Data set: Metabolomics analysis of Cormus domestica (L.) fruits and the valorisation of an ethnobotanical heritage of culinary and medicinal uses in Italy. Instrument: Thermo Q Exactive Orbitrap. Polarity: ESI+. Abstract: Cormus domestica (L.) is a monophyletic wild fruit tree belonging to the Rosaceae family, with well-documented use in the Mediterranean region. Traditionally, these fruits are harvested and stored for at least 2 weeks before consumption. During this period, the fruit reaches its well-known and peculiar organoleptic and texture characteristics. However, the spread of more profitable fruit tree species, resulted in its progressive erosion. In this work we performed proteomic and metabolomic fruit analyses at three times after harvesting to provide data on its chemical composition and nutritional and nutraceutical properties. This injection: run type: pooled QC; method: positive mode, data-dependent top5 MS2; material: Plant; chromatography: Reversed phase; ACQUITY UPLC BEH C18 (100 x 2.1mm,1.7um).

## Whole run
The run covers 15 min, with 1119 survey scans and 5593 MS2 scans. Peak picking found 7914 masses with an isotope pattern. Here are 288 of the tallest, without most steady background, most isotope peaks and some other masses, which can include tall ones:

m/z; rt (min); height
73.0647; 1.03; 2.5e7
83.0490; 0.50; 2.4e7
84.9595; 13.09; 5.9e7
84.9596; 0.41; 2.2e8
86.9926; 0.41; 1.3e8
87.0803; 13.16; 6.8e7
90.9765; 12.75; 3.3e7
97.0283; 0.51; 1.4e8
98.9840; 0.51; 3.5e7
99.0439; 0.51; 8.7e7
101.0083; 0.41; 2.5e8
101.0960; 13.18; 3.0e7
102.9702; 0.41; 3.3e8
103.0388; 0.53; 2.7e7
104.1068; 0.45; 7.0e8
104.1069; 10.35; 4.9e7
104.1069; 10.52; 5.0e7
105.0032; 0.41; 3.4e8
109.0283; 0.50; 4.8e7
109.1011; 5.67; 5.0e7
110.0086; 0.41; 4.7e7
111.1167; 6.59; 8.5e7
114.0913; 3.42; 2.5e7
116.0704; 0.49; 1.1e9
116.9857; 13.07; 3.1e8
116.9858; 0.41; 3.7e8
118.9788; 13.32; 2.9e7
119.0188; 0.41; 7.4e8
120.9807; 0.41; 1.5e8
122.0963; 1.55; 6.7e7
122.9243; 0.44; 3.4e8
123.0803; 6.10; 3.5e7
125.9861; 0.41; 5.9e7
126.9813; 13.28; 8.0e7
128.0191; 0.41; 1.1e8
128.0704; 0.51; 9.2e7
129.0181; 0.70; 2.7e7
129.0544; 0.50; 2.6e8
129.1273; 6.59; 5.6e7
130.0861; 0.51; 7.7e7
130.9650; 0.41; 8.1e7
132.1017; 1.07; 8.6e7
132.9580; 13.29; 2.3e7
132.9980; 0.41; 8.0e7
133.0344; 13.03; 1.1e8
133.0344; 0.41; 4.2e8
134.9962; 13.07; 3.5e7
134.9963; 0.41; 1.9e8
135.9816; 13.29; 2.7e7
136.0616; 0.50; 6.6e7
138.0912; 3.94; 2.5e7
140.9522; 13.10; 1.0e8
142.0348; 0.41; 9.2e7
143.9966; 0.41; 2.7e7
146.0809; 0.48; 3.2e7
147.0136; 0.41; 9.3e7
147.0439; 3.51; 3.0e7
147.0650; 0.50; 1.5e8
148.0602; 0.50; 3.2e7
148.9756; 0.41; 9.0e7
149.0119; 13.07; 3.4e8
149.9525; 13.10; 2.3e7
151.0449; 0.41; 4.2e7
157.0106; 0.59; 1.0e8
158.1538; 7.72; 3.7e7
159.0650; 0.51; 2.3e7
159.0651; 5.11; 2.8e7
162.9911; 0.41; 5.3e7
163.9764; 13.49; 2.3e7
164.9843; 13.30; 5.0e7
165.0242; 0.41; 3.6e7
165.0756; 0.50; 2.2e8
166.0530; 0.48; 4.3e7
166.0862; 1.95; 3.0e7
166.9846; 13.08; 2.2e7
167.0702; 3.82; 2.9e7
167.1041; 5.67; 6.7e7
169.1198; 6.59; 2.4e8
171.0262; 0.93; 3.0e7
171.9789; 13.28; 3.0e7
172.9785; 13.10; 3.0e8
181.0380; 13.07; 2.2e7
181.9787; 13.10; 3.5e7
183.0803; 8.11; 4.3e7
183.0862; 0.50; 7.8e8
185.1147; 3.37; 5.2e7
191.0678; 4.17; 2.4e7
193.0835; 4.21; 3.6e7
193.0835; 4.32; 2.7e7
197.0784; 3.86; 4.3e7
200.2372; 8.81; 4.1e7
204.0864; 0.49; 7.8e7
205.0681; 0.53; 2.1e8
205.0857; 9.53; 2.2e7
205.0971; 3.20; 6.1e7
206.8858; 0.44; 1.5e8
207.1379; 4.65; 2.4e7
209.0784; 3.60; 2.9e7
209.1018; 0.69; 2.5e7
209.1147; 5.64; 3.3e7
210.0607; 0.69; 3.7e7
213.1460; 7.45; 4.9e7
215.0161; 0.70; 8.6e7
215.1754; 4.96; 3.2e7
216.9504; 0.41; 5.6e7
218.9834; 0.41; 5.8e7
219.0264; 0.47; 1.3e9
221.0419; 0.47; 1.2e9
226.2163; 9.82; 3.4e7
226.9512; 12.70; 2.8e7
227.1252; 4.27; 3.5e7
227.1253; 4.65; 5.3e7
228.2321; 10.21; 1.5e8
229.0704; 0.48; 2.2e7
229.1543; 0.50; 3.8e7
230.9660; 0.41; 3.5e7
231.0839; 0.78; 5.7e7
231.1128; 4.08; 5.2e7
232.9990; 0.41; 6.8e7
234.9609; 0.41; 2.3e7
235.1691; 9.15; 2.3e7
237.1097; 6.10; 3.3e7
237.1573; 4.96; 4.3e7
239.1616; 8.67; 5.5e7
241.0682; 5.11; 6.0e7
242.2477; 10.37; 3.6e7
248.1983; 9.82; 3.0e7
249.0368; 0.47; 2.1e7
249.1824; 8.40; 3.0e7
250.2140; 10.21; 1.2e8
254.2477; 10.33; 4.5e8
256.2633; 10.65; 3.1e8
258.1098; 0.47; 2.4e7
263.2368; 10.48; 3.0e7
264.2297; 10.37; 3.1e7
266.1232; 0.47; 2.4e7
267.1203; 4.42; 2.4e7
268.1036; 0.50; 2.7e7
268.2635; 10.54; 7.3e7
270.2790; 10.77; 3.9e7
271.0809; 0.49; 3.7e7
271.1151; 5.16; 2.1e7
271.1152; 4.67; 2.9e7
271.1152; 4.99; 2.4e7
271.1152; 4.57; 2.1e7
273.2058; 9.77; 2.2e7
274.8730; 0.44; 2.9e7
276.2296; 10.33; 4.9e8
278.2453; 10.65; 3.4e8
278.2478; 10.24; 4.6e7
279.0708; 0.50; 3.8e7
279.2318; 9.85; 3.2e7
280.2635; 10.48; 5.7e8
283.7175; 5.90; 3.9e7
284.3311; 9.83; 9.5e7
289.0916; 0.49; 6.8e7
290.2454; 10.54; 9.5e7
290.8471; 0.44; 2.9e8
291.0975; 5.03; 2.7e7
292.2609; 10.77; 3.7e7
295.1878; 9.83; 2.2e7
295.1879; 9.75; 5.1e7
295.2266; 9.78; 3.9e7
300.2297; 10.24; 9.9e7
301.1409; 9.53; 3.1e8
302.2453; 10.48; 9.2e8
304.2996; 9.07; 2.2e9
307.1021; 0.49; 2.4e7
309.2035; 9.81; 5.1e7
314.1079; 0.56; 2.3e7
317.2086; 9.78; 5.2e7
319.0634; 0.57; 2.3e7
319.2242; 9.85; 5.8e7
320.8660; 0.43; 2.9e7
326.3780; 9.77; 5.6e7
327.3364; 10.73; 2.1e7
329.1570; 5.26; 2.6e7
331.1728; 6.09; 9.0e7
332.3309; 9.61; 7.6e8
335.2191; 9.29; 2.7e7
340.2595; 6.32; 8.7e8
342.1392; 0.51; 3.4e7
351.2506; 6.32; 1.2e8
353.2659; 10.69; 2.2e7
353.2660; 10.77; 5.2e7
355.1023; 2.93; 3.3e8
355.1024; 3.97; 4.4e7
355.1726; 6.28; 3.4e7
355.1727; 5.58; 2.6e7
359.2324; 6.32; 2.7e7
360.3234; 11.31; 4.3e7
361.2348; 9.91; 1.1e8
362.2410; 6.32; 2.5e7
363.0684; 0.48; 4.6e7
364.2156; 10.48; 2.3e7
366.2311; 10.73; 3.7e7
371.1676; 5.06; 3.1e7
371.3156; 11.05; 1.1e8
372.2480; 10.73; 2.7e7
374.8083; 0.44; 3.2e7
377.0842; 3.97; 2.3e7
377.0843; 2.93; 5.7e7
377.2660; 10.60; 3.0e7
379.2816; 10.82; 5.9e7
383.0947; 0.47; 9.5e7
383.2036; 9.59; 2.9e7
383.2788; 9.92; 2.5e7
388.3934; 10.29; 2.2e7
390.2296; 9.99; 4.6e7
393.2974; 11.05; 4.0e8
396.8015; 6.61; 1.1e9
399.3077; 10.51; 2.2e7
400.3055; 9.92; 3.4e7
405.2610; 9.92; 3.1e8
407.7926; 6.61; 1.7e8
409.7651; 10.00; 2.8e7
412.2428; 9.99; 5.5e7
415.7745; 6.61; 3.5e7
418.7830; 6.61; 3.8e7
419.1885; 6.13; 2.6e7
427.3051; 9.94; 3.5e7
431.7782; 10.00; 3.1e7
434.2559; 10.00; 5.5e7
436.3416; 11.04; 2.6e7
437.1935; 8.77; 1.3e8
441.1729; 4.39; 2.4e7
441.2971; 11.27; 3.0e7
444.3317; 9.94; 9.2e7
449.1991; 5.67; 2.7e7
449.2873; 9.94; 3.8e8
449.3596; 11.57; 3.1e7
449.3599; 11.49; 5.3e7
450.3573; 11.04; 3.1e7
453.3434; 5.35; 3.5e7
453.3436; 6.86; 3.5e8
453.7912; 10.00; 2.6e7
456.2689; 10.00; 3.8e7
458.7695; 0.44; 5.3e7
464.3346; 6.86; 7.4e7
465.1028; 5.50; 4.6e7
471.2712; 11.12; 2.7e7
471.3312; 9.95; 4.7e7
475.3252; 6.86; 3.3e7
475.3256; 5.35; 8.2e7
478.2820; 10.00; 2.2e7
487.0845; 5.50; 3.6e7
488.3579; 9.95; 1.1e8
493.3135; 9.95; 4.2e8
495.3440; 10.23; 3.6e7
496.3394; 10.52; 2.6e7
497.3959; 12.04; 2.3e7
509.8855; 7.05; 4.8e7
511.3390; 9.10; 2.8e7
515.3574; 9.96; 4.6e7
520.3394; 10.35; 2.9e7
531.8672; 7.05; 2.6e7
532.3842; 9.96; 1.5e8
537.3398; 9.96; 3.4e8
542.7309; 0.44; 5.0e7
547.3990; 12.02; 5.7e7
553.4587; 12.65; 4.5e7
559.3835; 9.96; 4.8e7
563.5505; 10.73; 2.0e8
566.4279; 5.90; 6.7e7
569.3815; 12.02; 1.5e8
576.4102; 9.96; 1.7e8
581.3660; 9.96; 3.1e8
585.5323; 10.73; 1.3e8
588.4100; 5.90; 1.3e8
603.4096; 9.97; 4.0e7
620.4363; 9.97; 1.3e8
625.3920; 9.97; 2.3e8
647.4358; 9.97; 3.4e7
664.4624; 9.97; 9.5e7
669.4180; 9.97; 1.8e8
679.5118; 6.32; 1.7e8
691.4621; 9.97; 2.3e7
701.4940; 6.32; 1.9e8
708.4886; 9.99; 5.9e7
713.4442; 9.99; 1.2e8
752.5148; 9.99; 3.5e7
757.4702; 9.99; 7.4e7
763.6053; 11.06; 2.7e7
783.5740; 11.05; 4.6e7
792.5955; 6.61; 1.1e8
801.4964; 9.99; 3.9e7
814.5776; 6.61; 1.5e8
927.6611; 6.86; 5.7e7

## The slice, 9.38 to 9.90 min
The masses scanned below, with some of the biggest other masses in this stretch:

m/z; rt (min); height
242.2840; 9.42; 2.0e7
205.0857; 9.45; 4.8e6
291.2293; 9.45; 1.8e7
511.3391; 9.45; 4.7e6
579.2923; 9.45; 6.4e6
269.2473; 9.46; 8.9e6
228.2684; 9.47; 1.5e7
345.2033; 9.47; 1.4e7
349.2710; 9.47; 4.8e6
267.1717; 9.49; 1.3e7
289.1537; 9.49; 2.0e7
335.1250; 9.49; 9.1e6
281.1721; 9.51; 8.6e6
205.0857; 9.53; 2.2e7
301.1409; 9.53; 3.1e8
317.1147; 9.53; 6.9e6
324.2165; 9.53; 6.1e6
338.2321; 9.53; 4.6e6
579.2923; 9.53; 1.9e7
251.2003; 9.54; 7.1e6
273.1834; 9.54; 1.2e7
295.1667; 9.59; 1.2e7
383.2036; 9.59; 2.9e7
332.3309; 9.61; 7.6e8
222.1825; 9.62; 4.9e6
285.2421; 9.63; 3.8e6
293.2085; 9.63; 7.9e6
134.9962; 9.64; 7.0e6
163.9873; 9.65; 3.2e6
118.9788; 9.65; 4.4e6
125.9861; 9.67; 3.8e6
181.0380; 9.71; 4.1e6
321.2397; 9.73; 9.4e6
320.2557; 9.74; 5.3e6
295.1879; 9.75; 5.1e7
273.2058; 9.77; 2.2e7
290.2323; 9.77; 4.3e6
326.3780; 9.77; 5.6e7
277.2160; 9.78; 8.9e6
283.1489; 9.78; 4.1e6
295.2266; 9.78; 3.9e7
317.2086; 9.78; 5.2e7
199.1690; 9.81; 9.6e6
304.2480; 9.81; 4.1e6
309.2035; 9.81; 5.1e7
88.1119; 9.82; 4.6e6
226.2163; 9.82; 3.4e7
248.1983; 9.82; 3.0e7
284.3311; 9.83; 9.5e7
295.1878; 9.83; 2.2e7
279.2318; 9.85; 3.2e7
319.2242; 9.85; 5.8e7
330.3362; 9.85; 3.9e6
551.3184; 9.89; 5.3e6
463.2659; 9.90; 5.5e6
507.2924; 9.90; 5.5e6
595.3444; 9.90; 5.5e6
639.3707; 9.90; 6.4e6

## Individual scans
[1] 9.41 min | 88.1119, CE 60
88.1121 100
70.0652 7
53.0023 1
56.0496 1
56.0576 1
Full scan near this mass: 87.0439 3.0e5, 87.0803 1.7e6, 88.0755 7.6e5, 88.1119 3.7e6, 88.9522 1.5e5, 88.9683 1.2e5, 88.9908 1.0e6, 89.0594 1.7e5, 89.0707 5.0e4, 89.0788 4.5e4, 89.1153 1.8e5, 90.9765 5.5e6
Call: Composition C5H14N+; not identified further.

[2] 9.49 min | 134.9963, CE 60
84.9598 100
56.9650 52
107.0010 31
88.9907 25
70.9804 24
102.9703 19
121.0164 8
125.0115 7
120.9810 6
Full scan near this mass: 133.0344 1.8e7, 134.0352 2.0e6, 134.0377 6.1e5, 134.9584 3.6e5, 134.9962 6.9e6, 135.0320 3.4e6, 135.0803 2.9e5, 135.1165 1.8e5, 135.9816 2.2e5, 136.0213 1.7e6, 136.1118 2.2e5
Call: Likely calcium adduct ion: CaC2H7O4+.

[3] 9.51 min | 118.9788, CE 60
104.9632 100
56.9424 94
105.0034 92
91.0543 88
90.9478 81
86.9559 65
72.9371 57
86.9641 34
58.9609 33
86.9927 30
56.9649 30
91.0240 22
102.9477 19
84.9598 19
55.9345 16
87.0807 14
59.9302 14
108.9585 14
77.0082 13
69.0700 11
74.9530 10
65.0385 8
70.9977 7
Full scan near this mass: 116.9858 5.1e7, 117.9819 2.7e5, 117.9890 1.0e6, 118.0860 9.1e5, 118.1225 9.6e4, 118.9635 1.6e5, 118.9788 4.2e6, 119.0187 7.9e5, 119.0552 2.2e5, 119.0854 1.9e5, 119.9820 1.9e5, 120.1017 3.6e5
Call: Precursor loses C2H4 to 90.9478, C2H6O to 72.9371.

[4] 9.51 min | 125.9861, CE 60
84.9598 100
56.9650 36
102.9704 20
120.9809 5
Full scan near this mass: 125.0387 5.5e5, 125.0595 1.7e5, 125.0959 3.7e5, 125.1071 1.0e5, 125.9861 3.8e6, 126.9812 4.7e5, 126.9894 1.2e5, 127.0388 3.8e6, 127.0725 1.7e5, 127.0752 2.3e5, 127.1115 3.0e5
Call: Likely calcium adduct ion: CaC3H4NO2+.

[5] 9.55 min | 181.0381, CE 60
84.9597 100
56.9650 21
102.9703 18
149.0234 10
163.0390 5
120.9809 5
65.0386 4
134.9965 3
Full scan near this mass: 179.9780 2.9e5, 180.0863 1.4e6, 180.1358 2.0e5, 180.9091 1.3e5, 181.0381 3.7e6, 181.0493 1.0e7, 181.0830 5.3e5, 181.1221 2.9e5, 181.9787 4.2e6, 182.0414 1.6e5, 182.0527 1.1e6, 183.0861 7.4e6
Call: Likely inorganic or metal-containing ion. The spectrum may be mixed.

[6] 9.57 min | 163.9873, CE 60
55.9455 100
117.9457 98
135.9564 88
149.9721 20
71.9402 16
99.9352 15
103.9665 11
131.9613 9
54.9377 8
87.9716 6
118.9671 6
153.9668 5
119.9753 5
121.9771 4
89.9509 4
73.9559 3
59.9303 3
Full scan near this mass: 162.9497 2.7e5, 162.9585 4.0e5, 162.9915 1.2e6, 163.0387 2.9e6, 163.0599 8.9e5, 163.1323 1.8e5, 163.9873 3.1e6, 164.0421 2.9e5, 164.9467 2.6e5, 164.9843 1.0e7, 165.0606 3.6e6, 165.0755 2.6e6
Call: Likely inorganic or metal-containing ion.

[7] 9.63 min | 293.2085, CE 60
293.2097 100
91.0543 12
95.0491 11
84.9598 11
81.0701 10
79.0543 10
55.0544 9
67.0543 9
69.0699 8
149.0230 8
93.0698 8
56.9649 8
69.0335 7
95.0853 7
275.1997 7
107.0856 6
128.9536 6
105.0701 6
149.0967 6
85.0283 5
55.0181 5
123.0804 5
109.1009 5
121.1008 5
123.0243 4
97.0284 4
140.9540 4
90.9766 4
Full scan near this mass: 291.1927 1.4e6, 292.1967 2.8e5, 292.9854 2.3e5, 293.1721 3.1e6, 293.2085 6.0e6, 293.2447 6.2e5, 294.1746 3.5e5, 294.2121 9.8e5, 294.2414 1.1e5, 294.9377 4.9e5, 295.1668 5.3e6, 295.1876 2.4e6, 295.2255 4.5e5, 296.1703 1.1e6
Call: By mass alone: 91.0543 C7H7+, 81.0701 C6H9+, 79.0543 C6H7+, 67.0543 C5H7+, 55.0544 C4H7+. Commonly read as 91.0543 (benzyl or tropylium), though other structures fit.

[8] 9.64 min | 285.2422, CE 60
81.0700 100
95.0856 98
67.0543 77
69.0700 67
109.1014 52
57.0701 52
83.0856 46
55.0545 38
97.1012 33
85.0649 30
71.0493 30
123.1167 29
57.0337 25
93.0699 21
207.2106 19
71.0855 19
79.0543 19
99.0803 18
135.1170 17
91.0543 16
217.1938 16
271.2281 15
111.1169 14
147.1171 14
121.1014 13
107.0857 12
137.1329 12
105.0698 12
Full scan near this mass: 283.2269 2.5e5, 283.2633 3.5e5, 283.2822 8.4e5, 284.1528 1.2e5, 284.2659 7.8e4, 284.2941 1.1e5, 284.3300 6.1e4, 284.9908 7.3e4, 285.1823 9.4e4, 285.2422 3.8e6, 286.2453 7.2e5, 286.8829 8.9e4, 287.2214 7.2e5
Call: Fragments: 109.1014 C8H13+, 95.0856 C7H11+, 81.0700 C6H9+, 69.0700 C5H9+, 67.0543 C5H7+, 57.0701 C4H9+. Composition C17H33O3+; not identified further.

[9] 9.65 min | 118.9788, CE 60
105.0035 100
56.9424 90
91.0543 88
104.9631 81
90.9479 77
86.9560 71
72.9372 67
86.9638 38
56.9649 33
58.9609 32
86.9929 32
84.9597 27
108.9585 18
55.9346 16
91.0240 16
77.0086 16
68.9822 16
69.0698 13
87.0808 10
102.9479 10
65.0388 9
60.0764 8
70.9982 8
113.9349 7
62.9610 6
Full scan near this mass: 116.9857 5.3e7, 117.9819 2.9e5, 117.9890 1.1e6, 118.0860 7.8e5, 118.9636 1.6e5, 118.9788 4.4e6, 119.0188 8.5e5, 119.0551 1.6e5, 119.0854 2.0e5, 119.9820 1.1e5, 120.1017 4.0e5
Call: Precursor loses C2H4 to 90.9479, C2H6O to 72.9372.

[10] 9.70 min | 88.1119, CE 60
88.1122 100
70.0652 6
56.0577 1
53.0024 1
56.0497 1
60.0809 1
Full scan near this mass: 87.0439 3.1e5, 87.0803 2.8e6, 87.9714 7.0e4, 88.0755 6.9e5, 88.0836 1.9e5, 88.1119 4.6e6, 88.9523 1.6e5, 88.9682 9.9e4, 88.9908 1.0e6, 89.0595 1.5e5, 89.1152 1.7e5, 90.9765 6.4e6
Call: Composition C5H14N+; not identified further.

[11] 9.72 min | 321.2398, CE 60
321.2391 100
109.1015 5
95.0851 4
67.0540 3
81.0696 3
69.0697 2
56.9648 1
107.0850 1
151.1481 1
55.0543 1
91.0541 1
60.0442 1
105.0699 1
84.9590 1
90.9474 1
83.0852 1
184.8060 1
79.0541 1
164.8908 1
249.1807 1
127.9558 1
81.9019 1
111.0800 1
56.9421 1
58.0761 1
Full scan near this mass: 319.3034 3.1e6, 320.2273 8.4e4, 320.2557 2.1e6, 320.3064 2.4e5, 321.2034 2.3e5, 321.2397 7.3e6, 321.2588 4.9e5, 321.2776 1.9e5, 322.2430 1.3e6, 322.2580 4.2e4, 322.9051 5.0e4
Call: Ion C18H34NaO3+, likely [M+Na]+ of C18H34O3; structure open.
Possible structures for C18H34O3 [M+Na]+ (probability):
  FA 18:1+1O, CCCCCCCCC1OC1CCCCCCCC(=O)O: 24%
  12-Oxooctadecanoic acid, CCCCCCC(=O)CCCCCCCCCCC(=O)O: 6%
  something else: 70%

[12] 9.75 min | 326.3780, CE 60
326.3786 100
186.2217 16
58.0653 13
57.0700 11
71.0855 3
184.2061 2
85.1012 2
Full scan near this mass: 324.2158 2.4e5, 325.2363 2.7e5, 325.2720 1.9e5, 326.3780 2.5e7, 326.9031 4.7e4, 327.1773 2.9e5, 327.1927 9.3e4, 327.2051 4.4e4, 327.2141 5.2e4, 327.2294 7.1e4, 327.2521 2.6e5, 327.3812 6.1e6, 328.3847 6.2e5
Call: Composition C22H48N+; not identified further. Likely class: Organonitrogen compounds.

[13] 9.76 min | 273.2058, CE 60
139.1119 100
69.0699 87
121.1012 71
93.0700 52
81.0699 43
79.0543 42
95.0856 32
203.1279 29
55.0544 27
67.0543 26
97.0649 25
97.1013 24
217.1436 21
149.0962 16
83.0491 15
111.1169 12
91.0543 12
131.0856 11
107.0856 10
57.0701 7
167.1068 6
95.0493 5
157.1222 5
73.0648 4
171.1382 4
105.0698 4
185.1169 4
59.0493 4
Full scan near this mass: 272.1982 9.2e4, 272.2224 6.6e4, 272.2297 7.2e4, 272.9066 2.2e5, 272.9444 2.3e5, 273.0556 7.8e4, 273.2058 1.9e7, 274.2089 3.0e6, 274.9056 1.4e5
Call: Ion C15H29O4+, likely [M+H]+ of C15H28O4; structure open. Likely class: Fatty Acyls.
Possible structures for C15H28O4 [M+H]+ (probability):
  10-O-butyl 1-O-methyl decanedioate, CCCCOC(=O)CCCCCCCCC(=O)OC: 48%
  something else: 52%

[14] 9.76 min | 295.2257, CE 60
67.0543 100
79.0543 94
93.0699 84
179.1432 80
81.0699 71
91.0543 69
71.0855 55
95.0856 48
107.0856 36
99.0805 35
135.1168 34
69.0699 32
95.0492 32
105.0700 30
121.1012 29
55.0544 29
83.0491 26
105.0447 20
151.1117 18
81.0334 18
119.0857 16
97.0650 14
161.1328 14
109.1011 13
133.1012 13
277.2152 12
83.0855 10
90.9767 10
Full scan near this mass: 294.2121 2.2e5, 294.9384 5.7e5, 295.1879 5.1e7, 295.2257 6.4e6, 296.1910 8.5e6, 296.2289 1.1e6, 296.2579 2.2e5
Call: Peaks explained: 179.1432 C12H19O+, 93.0699 C7H9+, 79.0543 C6H7+, 67.0543 C5H7+. Ion C18H31O3+, likely [M+H]+ of C18H30O3; structure open.

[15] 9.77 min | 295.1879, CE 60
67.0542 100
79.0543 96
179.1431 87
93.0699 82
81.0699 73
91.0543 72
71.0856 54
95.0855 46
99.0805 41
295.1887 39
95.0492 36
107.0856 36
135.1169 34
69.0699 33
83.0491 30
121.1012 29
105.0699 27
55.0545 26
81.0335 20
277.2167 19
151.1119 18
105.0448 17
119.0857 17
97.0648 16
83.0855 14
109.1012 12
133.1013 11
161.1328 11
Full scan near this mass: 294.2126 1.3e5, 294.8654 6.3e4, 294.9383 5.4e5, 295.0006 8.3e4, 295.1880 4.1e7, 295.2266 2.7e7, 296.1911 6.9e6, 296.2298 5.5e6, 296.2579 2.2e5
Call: Comes out with scan 13, and together they fit one molecule, C15H28O4, as [M+H]+ there and [M+Na]+ here. So this ion is probably C15H28NaO4+.

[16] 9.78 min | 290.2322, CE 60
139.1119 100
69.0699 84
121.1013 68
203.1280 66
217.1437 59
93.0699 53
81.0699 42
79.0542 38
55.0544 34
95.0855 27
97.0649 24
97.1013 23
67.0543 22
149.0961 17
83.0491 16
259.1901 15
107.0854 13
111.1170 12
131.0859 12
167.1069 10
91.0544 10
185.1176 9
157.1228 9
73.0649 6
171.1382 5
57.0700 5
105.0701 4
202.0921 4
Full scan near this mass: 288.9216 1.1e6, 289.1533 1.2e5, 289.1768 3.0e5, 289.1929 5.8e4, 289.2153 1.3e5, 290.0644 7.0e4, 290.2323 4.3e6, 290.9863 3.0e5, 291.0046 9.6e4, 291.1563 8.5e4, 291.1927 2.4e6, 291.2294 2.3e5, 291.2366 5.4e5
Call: Comes out with scan 13, and together they fit one molecule, C15H28O4, as [M+H]+ there and [M+NH4]+ here. That would make the ion C15H32NO4+.

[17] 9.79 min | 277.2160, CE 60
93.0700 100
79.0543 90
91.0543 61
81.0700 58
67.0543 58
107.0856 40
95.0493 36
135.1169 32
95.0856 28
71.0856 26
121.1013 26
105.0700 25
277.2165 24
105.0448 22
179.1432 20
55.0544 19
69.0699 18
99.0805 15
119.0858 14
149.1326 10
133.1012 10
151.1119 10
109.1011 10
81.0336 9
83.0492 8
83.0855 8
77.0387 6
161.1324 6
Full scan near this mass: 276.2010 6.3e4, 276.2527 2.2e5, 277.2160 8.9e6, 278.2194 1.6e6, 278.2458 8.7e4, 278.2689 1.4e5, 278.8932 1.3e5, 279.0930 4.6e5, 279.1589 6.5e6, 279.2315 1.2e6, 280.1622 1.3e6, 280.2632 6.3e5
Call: Comes out with scan 14, and together they fit one molecule, C18H30O3, as [M+H]+ there and [M+H-H2O]+ here. That would make the ion C18H29O2+.

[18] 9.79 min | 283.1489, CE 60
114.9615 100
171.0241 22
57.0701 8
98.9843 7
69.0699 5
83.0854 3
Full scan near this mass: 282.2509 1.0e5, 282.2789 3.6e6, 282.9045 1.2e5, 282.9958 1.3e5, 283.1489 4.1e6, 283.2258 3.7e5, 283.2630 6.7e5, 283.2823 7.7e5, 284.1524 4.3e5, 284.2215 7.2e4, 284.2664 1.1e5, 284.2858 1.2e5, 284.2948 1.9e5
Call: Ion C12H28O3PS+, likely [M+H]+ of C12H27O3PS; structure open.
Possible structures for C12H27O3PS [M+H]+ (probability):
  CCCCOP(=S)(OCCCC)OCCCC: 12%
  1-[butoxy(butylsulfanyl)phosphoryl]oxybutane, CCCCOP(=O)(OCCCC)SCCCC: 10%
  CC(C)COP(=O)(OCC(C)C)SCC(C)C: 5%
  something else: 73%

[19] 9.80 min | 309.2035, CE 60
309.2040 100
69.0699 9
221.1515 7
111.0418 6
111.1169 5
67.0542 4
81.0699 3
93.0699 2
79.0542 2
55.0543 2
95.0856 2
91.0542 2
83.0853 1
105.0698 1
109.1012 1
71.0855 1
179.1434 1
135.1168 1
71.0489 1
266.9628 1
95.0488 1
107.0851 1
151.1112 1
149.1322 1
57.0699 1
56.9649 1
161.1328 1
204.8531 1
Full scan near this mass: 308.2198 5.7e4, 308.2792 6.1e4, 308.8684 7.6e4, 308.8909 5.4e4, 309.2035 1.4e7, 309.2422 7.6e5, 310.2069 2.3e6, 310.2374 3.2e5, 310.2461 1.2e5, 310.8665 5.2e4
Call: [M+Na]+ of C16H30O4, probably 2,2,4-Trimethyl-1,3-pentadienol diisobutyrate, CC(C)C(=O)OCC(C)(C)C(OC(=O)C(C)C)C(C)C.
Possible structures for C16H30O4 [M+Na]+ (probability):
  2,2,4-Trimethyl-1,3-pentadienol diisobutyrate, CC(C)C(=O)OCC(C)(C)C(OC(=O)C(C)C)C(C)C: 72%
  (3-butanoyloxy-2,2,4-trimethylpentyl) butanoate, CCCC(=O)OCC(C)(C)C(OC(=O)CCC)C(C)C: 4%
  something else: 24%

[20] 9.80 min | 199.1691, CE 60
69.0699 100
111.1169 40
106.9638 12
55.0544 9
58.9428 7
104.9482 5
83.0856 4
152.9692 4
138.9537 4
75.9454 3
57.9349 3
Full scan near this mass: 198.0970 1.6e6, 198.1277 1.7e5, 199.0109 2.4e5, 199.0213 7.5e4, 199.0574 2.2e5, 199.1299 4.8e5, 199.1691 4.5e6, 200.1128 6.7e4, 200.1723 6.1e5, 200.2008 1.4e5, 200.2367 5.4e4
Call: Fragment formulas: 111.1169 C8H15+, 69.0699 C5H9+, 55.0544 C4H7+. Composition C12H23O2+; not identified further.

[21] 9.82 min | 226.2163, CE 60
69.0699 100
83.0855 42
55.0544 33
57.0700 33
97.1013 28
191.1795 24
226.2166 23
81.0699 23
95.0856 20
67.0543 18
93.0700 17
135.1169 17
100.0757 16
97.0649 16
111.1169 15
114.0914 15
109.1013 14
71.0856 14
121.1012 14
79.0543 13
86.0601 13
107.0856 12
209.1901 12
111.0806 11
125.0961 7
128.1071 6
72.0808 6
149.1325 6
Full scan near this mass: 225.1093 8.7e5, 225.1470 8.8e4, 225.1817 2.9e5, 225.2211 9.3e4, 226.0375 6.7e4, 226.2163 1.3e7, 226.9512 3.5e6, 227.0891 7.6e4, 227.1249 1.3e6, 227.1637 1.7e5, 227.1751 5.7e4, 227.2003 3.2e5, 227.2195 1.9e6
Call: Assigned ions: 83.0855 C6H11+, 69.0699 C5H9+, 57.0700 C4H9+, 55.0544 C4H7+. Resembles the [M+H]+ spectrum of FA 18:1 amide (m/z 282.2791); the precursor differs by -C4H8. (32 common, 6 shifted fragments) Likely C14H27NO, observed as [M+H]+. Probably C4H8 fewer (shorter chain); the site is not known.

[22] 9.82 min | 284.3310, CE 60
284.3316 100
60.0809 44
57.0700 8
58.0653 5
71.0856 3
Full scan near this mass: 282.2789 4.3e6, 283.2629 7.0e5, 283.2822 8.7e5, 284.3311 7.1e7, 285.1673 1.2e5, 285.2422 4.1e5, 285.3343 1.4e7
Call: Peaks explained: 60.0809 C3H10N+, 58.0653 C3H8N+, 57.0700 C4H9+. Ion C19H42N+, likely [M]+ of C19H42N; structure open. Likely class: Organonitrogen compounds.
Possible structures for C19H42N [M]+ (probability):
  cetrimonium, CCCCCCCCCCCCCCCC[N+](C)(C)C: 18%
  something else: 82%

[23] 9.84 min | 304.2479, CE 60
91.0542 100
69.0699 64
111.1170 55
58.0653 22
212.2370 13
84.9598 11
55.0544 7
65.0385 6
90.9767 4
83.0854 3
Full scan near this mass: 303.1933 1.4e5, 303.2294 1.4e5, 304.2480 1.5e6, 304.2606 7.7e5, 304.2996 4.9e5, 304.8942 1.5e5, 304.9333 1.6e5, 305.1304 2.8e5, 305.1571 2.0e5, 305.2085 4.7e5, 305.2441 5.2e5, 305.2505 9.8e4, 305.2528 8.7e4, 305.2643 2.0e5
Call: Elutes with scan 19, and together they fit one molecule, C16H30O4, as [M+Na]+ there and [M+NH4]+ here. So this ion is probably C16H34NO4+.

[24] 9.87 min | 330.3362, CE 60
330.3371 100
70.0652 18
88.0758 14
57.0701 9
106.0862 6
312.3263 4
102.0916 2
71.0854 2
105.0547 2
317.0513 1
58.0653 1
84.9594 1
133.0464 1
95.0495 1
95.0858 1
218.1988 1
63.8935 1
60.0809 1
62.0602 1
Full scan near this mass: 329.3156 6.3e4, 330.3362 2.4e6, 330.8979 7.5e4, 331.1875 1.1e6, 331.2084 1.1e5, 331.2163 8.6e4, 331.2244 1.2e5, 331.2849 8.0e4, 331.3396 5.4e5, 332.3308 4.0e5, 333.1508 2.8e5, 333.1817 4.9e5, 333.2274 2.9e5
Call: Composition C20H44NO2+; not identified further.

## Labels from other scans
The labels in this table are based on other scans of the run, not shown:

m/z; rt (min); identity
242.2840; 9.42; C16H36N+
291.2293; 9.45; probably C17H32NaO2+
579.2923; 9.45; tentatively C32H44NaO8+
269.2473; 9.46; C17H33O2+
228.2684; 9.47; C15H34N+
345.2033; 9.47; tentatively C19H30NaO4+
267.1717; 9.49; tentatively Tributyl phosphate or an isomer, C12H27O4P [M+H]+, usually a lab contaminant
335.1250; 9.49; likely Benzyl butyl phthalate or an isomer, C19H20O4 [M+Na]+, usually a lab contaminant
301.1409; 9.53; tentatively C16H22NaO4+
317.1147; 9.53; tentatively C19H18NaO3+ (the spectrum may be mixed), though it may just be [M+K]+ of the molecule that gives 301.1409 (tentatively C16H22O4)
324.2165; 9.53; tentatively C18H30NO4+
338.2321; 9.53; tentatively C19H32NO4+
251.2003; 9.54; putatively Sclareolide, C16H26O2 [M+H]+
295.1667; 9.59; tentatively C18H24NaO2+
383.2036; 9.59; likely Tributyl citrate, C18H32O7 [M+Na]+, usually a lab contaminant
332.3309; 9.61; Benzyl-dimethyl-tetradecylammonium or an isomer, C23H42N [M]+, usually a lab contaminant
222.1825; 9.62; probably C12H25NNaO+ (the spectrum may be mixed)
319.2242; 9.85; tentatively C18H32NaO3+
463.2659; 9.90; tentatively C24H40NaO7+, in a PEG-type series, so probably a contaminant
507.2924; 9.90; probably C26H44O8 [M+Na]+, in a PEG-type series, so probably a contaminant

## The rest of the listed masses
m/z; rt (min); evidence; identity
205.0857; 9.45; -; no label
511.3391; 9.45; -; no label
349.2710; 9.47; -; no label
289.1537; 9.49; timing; probably [M+Na]+ of the molecule that gives 267.1717 (tentatively Tributyl phosphate or an isomer), usually a lab contaminant
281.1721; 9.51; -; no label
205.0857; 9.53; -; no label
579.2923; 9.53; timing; probably [2M+Na]+ of the molecule that gives 301.1409 (tentatively C16H22O4)
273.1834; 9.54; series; probably a PEG-type polymer or detergent, in a series with steps of C2H4O
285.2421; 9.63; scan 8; C17H33O3+
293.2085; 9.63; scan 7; no label
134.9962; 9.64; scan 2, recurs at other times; probably a calcium adduct ion (perhaps background, or a peak's tail)
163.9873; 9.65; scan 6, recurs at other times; probably an inorganic or metal-containing ion (perhaps background, or a peak's tail)
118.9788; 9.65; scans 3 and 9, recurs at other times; no label (perhaps background, or a peak's tail)
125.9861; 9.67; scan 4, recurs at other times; probably a calcium adduct ion (perhaps background, or a peak's tail)
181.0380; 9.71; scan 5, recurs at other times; probably an inorganic or metal-containing ion (perhaps background, or a peak's tail)
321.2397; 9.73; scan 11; probably C18H34O3 [M+Na]+
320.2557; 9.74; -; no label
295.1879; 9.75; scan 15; probably C15H28O4 [M+Na]+
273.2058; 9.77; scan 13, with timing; probably [M+H]+ of the molecule that gives 295.1879 (C15H28O4)
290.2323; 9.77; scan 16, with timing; probably [M+NH4]+ of the molecule that gives 295.1879 (C15H28O4)
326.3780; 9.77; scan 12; C22H48N+
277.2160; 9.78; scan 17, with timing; probably [M+H-H2O]+ of the molecule that gives 295.2266 (C18H30O3)
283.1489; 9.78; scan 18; probably C12H27O3PS [M+H]+
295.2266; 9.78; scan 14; probably C18H30O3 [M+H]+
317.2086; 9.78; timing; probably [M+Na]+ of the molecule that gives 295.2266 (C18H30O3)
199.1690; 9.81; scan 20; C12H23O2+
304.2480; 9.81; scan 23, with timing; probably [M+NH4]+ of the molecule that gives 309.2035 (C16H30O4), usually a lab contaminant
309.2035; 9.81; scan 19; likely 2,2,4-Trimethyl-1,3-pentadienol diisobutyrate, C16H30O4 [M+Na]+, usually a lab contaminant
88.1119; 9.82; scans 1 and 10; probably C5H14N+
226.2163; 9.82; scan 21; probably C14H27NO [M+H]+
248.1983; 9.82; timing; probably [M+Na]+ of the molecule that gives 226.2163 (C14H27NO)
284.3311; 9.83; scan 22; probably C19H42N [M]+
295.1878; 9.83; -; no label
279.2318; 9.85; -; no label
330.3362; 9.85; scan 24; C20H44NO2+
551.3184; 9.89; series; probably a PEG-type polymer or detergent, in a series with steps of C2H4O
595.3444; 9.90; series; probably a PEG-type polymer or detergent, in a series with steps of C2H4O
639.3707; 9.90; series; probably a PEG-type polymer or detergent, in a series with steps of C2H4O

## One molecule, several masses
- At 9.49 min, 2 masses probably come from one molecule, tentatively Tributyl phosphate or an isomer (C12H27O4P), usually a lab contaminant: 267.1717 [M+H]+ and 289.1537 [M+Na]+.
- At 9.53 min, 2 masses probably come from one molecule, C16H22O4: 301.1409 [M+Na]+ and 579.2923 [2M+Na]+.
- At 9.75 min, 3 masses probably come from one molecule, C15H28O4: 295.1879 [M+Na]+, 273.2058 [M+H]+ and 290.2323 [M+NH4]+.
- At 9.78 min, 3 masses probably come from one molecule, C18H30O3: 295.2266 [M+H]+, 317.2086 [M+Na]+ and 277.2160 [M+H-H2O]+.
- At 9.81 min, 2 masses probably come from one molecule, likely 2,2,4-Trimethyl-1,3-pentadienol diisobutyrate (C16H30O4), usually a lab contaminant: 309.2035 [M+Na]+ and 304.2480 [M+NH4]+.
- At 9.82 min, 2 masses probably come from one molecule, C14H27NO: 226.2163 [M+H]+ and 248.1983 [M+Na]+.